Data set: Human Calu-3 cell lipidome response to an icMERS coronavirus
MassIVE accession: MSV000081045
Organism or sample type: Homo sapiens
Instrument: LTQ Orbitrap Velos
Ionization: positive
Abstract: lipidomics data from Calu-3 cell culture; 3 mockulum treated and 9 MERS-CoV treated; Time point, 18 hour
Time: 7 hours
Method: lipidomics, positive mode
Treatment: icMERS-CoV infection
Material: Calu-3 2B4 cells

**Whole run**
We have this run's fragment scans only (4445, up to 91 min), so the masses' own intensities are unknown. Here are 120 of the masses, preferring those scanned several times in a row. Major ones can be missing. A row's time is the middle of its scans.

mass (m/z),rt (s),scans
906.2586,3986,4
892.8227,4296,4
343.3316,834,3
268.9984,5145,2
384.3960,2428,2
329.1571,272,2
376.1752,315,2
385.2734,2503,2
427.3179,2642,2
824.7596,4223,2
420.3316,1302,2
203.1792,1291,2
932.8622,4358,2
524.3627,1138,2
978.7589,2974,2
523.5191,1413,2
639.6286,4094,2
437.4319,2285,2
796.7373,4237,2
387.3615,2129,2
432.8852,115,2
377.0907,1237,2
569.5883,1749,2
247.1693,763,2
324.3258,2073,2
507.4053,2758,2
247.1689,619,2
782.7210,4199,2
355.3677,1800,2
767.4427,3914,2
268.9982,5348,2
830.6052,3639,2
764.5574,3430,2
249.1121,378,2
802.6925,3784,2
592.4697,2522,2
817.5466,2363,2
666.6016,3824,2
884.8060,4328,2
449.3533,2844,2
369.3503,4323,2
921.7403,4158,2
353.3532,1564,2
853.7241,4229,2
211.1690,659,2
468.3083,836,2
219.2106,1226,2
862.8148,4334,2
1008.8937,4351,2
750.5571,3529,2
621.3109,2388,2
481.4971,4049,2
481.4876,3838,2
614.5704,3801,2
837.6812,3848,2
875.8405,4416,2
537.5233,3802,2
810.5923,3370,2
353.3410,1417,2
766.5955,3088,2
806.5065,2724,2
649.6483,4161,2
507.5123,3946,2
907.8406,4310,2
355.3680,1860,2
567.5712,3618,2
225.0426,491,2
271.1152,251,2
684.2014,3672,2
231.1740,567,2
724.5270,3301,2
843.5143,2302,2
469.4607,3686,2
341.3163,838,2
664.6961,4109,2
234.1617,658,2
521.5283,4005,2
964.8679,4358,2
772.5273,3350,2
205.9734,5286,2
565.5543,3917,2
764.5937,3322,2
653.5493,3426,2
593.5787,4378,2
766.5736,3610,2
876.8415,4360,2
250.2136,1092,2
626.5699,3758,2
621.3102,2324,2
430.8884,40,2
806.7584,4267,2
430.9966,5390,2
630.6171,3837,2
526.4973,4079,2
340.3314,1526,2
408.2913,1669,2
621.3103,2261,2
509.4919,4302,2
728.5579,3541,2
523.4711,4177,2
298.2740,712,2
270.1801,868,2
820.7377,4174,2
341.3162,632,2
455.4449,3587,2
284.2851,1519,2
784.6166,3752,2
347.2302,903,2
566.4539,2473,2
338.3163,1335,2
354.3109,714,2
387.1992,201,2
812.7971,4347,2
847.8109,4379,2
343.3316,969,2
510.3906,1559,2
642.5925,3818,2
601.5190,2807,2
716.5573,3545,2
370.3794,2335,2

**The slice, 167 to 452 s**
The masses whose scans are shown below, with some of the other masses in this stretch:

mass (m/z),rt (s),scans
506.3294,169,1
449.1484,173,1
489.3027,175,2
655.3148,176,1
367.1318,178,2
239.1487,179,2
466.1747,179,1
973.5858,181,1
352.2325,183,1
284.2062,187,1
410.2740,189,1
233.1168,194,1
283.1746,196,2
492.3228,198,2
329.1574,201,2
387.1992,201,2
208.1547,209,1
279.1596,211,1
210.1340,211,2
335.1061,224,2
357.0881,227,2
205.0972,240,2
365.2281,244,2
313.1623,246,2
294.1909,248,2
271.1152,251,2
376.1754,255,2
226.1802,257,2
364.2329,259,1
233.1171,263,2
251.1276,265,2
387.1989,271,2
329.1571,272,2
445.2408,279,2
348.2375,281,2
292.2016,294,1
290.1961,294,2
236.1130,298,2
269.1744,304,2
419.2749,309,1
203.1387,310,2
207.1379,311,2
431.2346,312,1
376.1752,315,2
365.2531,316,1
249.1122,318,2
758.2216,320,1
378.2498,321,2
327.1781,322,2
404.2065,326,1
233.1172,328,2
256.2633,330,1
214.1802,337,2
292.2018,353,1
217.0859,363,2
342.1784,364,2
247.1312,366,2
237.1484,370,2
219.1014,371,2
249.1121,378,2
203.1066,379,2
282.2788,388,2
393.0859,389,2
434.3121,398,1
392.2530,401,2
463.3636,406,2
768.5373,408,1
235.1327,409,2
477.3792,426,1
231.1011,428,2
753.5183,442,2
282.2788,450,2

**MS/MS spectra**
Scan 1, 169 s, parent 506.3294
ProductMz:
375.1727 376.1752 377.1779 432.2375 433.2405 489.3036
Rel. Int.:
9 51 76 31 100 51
Tentative composition C29H47NO4P+. What was isolated is the M+2 isotope of that ion.

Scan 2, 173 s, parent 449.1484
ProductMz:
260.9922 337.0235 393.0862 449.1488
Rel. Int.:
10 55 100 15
Tentative composition C19H31O8P2+. This scan alone may not settle the call. Estimated probability 0.71.
Structure candidates for C19H30O8P2 [M+H]+, most likely first: CC(C)(C)c1ccc(OP2(=O)OCC3(COP(=O)(O)OC3)CO2)c(C(C)(C)C)c1, p=32%; not listed, p=68%
Peak formulas, by exact mass: 449.1488: C19H31O8P2+ (precursor); 393.0862: C15H23O8P2+ (loss of C4H8); 337.0235: C11H15O8P2+; 260.9922: C5H11O8P2+

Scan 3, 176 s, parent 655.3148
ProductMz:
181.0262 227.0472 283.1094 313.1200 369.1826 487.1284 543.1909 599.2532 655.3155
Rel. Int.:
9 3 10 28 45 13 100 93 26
Precursor loses C4H8 to 599.2532. Candidate ion formulas, none certain: C40H44N2NaO5+, score 0.25.

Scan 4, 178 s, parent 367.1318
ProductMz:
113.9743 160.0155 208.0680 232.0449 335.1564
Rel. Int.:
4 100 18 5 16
Tentatively COC(=O)C(NC(=O)Cc1ccccc1)C1NC(C(=O)O)C(C)(C)S1 (C17H22N2O5S, [M+H]+). This scan alone may not settle the call. Estimated probability 0.67.
Structure candidates for C17H22N2O5S [M+H]+, most likely first: COC(=O)C(NC(=O)Cc1ccccc1)C1NC(C(=O)O)C(C)(C)S1, p=67%; not listed, p=33%

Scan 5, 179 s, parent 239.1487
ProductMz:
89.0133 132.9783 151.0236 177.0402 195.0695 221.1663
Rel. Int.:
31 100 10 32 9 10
Composition C10H23O6+; not identified further. This scan alone may not settle the call. Some main peaks are unassigned, so the spectrum may be mixed.

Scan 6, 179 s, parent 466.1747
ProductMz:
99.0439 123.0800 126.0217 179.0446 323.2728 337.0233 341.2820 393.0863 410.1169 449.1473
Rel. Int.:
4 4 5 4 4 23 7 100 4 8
Not annotated.

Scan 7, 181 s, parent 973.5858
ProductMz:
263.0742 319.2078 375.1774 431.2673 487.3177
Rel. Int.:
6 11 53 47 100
Tentative composition C58H87O8P2+. This scan alone may not settle the call.

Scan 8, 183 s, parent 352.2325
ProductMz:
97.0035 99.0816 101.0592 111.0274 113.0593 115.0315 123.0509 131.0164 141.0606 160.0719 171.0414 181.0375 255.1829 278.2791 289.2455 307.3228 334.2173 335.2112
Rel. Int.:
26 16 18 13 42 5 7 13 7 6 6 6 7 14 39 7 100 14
Composition C16H34NO7+; not identified further. This scan alone may not settle the call.

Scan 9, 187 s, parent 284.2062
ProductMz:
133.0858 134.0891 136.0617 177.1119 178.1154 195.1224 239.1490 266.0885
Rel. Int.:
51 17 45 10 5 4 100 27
Tentative composition C12H30NO6+. Estimated probability 0.66.
Peak formulas, by exact mass: 239.1490: C10H23O6+ (loss of C2H7N); 195.1224: C8H19O5+ (loss of C4H11NO); 133.0858: C6H13O3+

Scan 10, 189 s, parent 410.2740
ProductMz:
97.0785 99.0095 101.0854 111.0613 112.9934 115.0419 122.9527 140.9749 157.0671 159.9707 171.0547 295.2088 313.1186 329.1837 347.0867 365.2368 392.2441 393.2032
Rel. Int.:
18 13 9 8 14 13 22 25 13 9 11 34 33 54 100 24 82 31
Tentative composition C19H40NO8+. This scan alone may not settle the call. Some main peaks are unassigned, so the spectrum may be mixed.

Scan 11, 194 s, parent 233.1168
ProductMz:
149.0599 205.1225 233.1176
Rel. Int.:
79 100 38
[M+H-H2O]+ of C14H18O4; a weak lead is 5-(4-ethoxyphenyl)-3-methyl-5-oxopentanoic acid, CCOc1ccc(C(=O)CC(C)CC(=O)O)cc1 or something close to it. Estimated probability 0.52.
Structure candidates for C14H18O4 [M+H-H2O]+, most likely first: 5-(4-ethoxyphenyl)-3-methyl-5-oxopentanoic acid, CCOc1ccc(C(=O)CC(C)CC(=O)O)cc1, p=29%; not listed, p=71%
Peak formulas, by exact mass: 233.1176: C14H17O3+ (precursor); 205.1225: C13H17O2+ (loss of CO); 149.0599: C9H9O2+ (loss of C5H8O)

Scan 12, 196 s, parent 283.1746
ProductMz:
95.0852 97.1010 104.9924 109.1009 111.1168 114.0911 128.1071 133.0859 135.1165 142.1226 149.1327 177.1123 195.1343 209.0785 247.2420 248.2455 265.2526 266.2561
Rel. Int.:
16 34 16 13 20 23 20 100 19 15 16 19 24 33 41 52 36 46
Tentative composition C12H27O7+. This scan alone may not settle the call.

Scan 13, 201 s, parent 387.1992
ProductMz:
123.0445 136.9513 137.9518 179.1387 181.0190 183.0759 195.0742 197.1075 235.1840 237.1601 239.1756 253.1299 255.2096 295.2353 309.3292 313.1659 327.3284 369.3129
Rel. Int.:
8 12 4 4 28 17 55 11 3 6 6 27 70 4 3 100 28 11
Tentative composition C17H32NaO8+. This scan alone may not settle the call. Some main peaks are unassigned, so the spectrum may be mixed.

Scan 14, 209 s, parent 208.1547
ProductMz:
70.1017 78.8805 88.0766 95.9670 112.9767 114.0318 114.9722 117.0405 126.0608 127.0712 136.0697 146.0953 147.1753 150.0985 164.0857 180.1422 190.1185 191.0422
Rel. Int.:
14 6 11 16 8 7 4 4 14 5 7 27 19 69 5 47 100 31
Tentative composition C9H22NO4+. This scan alone may not settle the call. Some main peaks are unassigned, so the spectrum may be mixed.

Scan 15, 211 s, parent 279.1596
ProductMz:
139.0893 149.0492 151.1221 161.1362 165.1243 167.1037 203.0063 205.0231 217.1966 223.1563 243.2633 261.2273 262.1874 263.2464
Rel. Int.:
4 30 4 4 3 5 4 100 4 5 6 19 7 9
Tentative composition C16H23O4+. This scan alone may not settle the call. Some main peaks are unassigned, so the spectrum may be mixed.

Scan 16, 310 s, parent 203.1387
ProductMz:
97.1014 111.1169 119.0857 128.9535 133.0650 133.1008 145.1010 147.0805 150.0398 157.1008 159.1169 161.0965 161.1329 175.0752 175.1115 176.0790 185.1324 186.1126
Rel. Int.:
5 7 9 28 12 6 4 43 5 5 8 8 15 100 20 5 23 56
Precursor loses NH3 to 186.1126. Low-mass fragments fit 111.1169 C8H15+.

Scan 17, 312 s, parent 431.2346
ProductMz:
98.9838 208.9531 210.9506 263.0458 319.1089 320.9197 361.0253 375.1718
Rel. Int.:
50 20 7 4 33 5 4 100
Precursor loses C4H8 to 375.1718. Candidate ion formulas, none certain: C25H36O4P+, score 0.15.

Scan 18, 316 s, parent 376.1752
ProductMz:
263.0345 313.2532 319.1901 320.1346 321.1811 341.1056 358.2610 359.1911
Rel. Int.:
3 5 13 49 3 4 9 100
Tentative composition C20H26NO6+. This scan alone may not settle the call. Some main peaks are unassigned, so the spectrum may be mixed.

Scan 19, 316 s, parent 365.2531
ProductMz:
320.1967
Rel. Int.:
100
Tentative composition C18H37O7+. This ion alone may not settle the call. Some main peaks are unassigned, so the spectrum may be mixed.

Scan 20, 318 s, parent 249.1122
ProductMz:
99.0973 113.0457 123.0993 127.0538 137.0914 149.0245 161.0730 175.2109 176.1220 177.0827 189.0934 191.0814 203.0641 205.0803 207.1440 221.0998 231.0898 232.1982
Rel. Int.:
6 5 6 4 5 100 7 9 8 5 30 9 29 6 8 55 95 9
Composition C14H17O4+; not identified further. This scan alone may not settle the call. Some main peaks are unassigned, so the spectrum may be mixed.

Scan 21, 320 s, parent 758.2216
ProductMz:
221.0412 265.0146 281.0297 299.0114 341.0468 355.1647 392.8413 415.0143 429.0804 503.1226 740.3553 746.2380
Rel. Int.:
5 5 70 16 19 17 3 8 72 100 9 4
Reads as siloxane background ion. This scan alone may not settle the call. Estimated probability 0.93.

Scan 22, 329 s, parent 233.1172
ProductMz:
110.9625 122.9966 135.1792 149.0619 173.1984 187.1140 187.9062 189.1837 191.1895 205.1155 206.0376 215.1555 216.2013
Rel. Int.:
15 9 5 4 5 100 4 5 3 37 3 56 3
Composition C14H17O3+; not identified further. This scan alone may not settle the call. Some main peaks are unassigned, so the spectrum may be mixed.

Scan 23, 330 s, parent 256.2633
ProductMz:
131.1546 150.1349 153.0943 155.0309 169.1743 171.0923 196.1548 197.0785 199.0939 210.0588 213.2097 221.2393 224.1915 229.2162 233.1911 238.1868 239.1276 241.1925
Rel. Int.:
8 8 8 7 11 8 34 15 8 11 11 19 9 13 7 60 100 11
Unknown.

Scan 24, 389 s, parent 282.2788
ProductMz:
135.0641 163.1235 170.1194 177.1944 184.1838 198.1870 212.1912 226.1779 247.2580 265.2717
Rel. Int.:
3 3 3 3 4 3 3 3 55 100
Composition C18H36NO+; not identified further. This scan alone may not settle the call. Some main peaks are unassigned, so the spectrum may be mixed.

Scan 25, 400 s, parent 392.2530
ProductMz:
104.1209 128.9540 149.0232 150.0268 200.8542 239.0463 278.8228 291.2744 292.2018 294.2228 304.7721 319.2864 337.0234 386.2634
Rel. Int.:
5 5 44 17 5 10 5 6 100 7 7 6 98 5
Likely formula C21H33N3O4 ([M+H]+, ion C21H34N3O4+). This scan alone may not settle the call. Estimated probability 0.78.
Peak formulas, by exact mass: 292.2018: C16H26N3O2+; 149.0232: C8H5O3+

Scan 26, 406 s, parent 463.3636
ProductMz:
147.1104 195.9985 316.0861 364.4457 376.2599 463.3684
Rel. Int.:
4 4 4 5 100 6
Candidate ion formulas, none certain: C26H47N4O3+, score 0.13.

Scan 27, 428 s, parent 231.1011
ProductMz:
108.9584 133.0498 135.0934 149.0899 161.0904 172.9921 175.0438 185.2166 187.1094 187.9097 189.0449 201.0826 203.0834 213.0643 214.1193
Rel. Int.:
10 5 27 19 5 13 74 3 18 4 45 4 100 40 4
Composition C14H15O3+; not identified further. This scan alone may not settle the call. Some main peaks are unassigned, so the spectrum may be mixed.

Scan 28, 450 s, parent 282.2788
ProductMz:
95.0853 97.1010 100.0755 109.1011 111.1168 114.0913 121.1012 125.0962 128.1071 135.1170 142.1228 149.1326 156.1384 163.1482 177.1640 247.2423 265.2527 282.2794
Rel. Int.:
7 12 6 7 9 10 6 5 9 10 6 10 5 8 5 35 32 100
Tentatively the lipid FA 18:1 amide (C18H35NO, [M+H]+). Estimated probability 0.61.
Peak formulas, by exact mass: 282.2794: C18H36NO+ (precursor); 265.2527: C18H33O+ (loss of NH3); 247.2423: C18H31+ (loss of H2O + NH3); 156.1384: C9H18NO+; 149.1326: C11H17+; 142.1228: C8H16NO+; 135.1170: C10H15+; 128.1071: C7H14NO+; 125.0962: C8H13O+; 121.1012: C9H13+; 114.0913: C6H12NO+; 111.1168: C8H15+; 109.1011: C8H13+; 100.0755: C5H10NO+; 97.1010: C7H13+; 95.0853: C7H11+

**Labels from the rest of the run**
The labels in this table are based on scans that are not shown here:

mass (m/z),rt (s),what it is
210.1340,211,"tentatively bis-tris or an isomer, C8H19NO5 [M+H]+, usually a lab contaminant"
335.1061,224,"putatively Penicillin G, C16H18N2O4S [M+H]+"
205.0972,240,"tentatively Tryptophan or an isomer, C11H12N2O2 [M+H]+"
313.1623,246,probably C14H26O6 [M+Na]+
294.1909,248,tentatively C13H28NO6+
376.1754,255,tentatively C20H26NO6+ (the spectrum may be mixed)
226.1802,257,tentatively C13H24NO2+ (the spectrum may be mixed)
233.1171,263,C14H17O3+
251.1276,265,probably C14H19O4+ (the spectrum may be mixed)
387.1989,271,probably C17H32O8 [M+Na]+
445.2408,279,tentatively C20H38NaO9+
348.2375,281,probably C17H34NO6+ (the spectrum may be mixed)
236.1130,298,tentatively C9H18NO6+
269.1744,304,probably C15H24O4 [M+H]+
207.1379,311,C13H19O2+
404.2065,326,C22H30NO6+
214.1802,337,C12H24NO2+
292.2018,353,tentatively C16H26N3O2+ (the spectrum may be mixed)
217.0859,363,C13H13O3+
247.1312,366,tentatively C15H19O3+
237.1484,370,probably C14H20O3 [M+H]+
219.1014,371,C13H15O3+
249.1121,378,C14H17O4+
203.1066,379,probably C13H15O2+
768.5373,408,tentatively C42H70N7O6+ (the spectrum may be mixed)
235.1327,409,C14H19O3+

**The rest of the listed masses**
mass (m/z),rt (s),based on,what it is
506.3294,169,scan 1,perhaps an isotope peak of C29H47NO4P+
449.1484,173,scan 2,tentatively C19H31O8P2+
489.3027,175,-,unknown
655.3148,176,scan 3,unknown
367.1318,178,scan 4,"tentatively COC(=O)C(NC(=O)Cc1ccccc1)C1NC(C(=O)O)C(C)(C)S1, C17H22N2O5S [M+H]+"
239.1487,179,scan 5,probably C10H23O6+ (the spectrum may be mixed)
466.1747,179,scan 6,unknown
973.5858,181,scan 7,tentatively C58H87O8P2+
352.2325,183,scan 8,probably C16H34NO7+
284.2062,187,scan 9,tentatively C12H30NO6+
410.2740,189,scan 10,tentatively C19H40NO8+ (the spectrum may be mixed)
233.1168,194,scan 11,"tentatively 5-(4-ethoxyphenyl)-3-methyl-5-oxopentanoic acid or an isomer, C14H18O4 [M+H-H2O]+"
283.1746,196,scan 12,tentatively C12H27O7+
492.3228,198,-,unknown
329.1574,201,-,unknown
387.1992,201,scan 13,tentatively C17H32NaO8+ (the spectrum may be mixed)
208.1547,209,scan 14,tentatively C9H22NO4+ (the spectrum may be mixed)
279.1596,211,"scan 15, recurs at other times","tentatively C16H23O4+ (the spectrum may be mixed) (perhaps background, or a peak's tail)"
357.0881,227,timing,probably [M+Na]+ of the molecule that gives 335.1061 (putatively Penicillin G)
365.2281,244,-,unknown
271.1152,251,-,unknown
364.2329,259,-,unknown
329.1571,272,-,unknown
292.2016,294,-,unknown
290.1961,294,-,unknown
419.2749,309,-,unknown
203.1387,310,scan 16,unknown
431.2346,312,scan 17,unknown
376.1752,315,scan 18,tentatively C20H26NO6+ (the spectrum may be mixed)
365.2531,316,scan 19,tentatively C18H37O7+ (the spectrum may be mixed)
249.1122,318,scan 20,probably C14H17O4+ (the spectrum may be mixed)
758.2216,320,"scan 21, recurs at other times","probably a siloxane background ion (perhaps background, or a peak's tail)"
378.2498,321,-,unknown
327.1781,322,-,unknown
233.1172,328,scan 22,probably C14H17O3+ (the spectrum may be mixed)
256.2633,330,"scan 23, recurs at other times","unknown (perhaps background, or a peak's tail)"
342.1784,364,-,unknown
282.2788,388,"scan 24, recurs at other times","probably C18H36NO+ (the spectrum may be mixed) (perhaps background, or a peak's tail)"
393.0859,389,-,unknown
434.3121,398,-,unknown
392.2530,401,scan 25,probably C21H33N3O4 [M+H]+
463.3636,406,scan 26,unknown
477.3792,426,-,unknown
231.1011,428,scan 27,probably C14H15O3+ (the spectrum may be mixed)
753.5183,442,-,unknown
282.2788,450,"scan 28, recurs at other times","tentatively FA 18:1 amide, C18H35NO [M+H]+, usually a lab contaminant (perhaps background, or a peak's tail)"

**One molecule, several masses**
- At 224 s, 2 masses probably come from one molecule, putatively Penicillin G (C16H18N2O4S): 335.1061 [M+H]+ and 357.0881 [M+Na]+.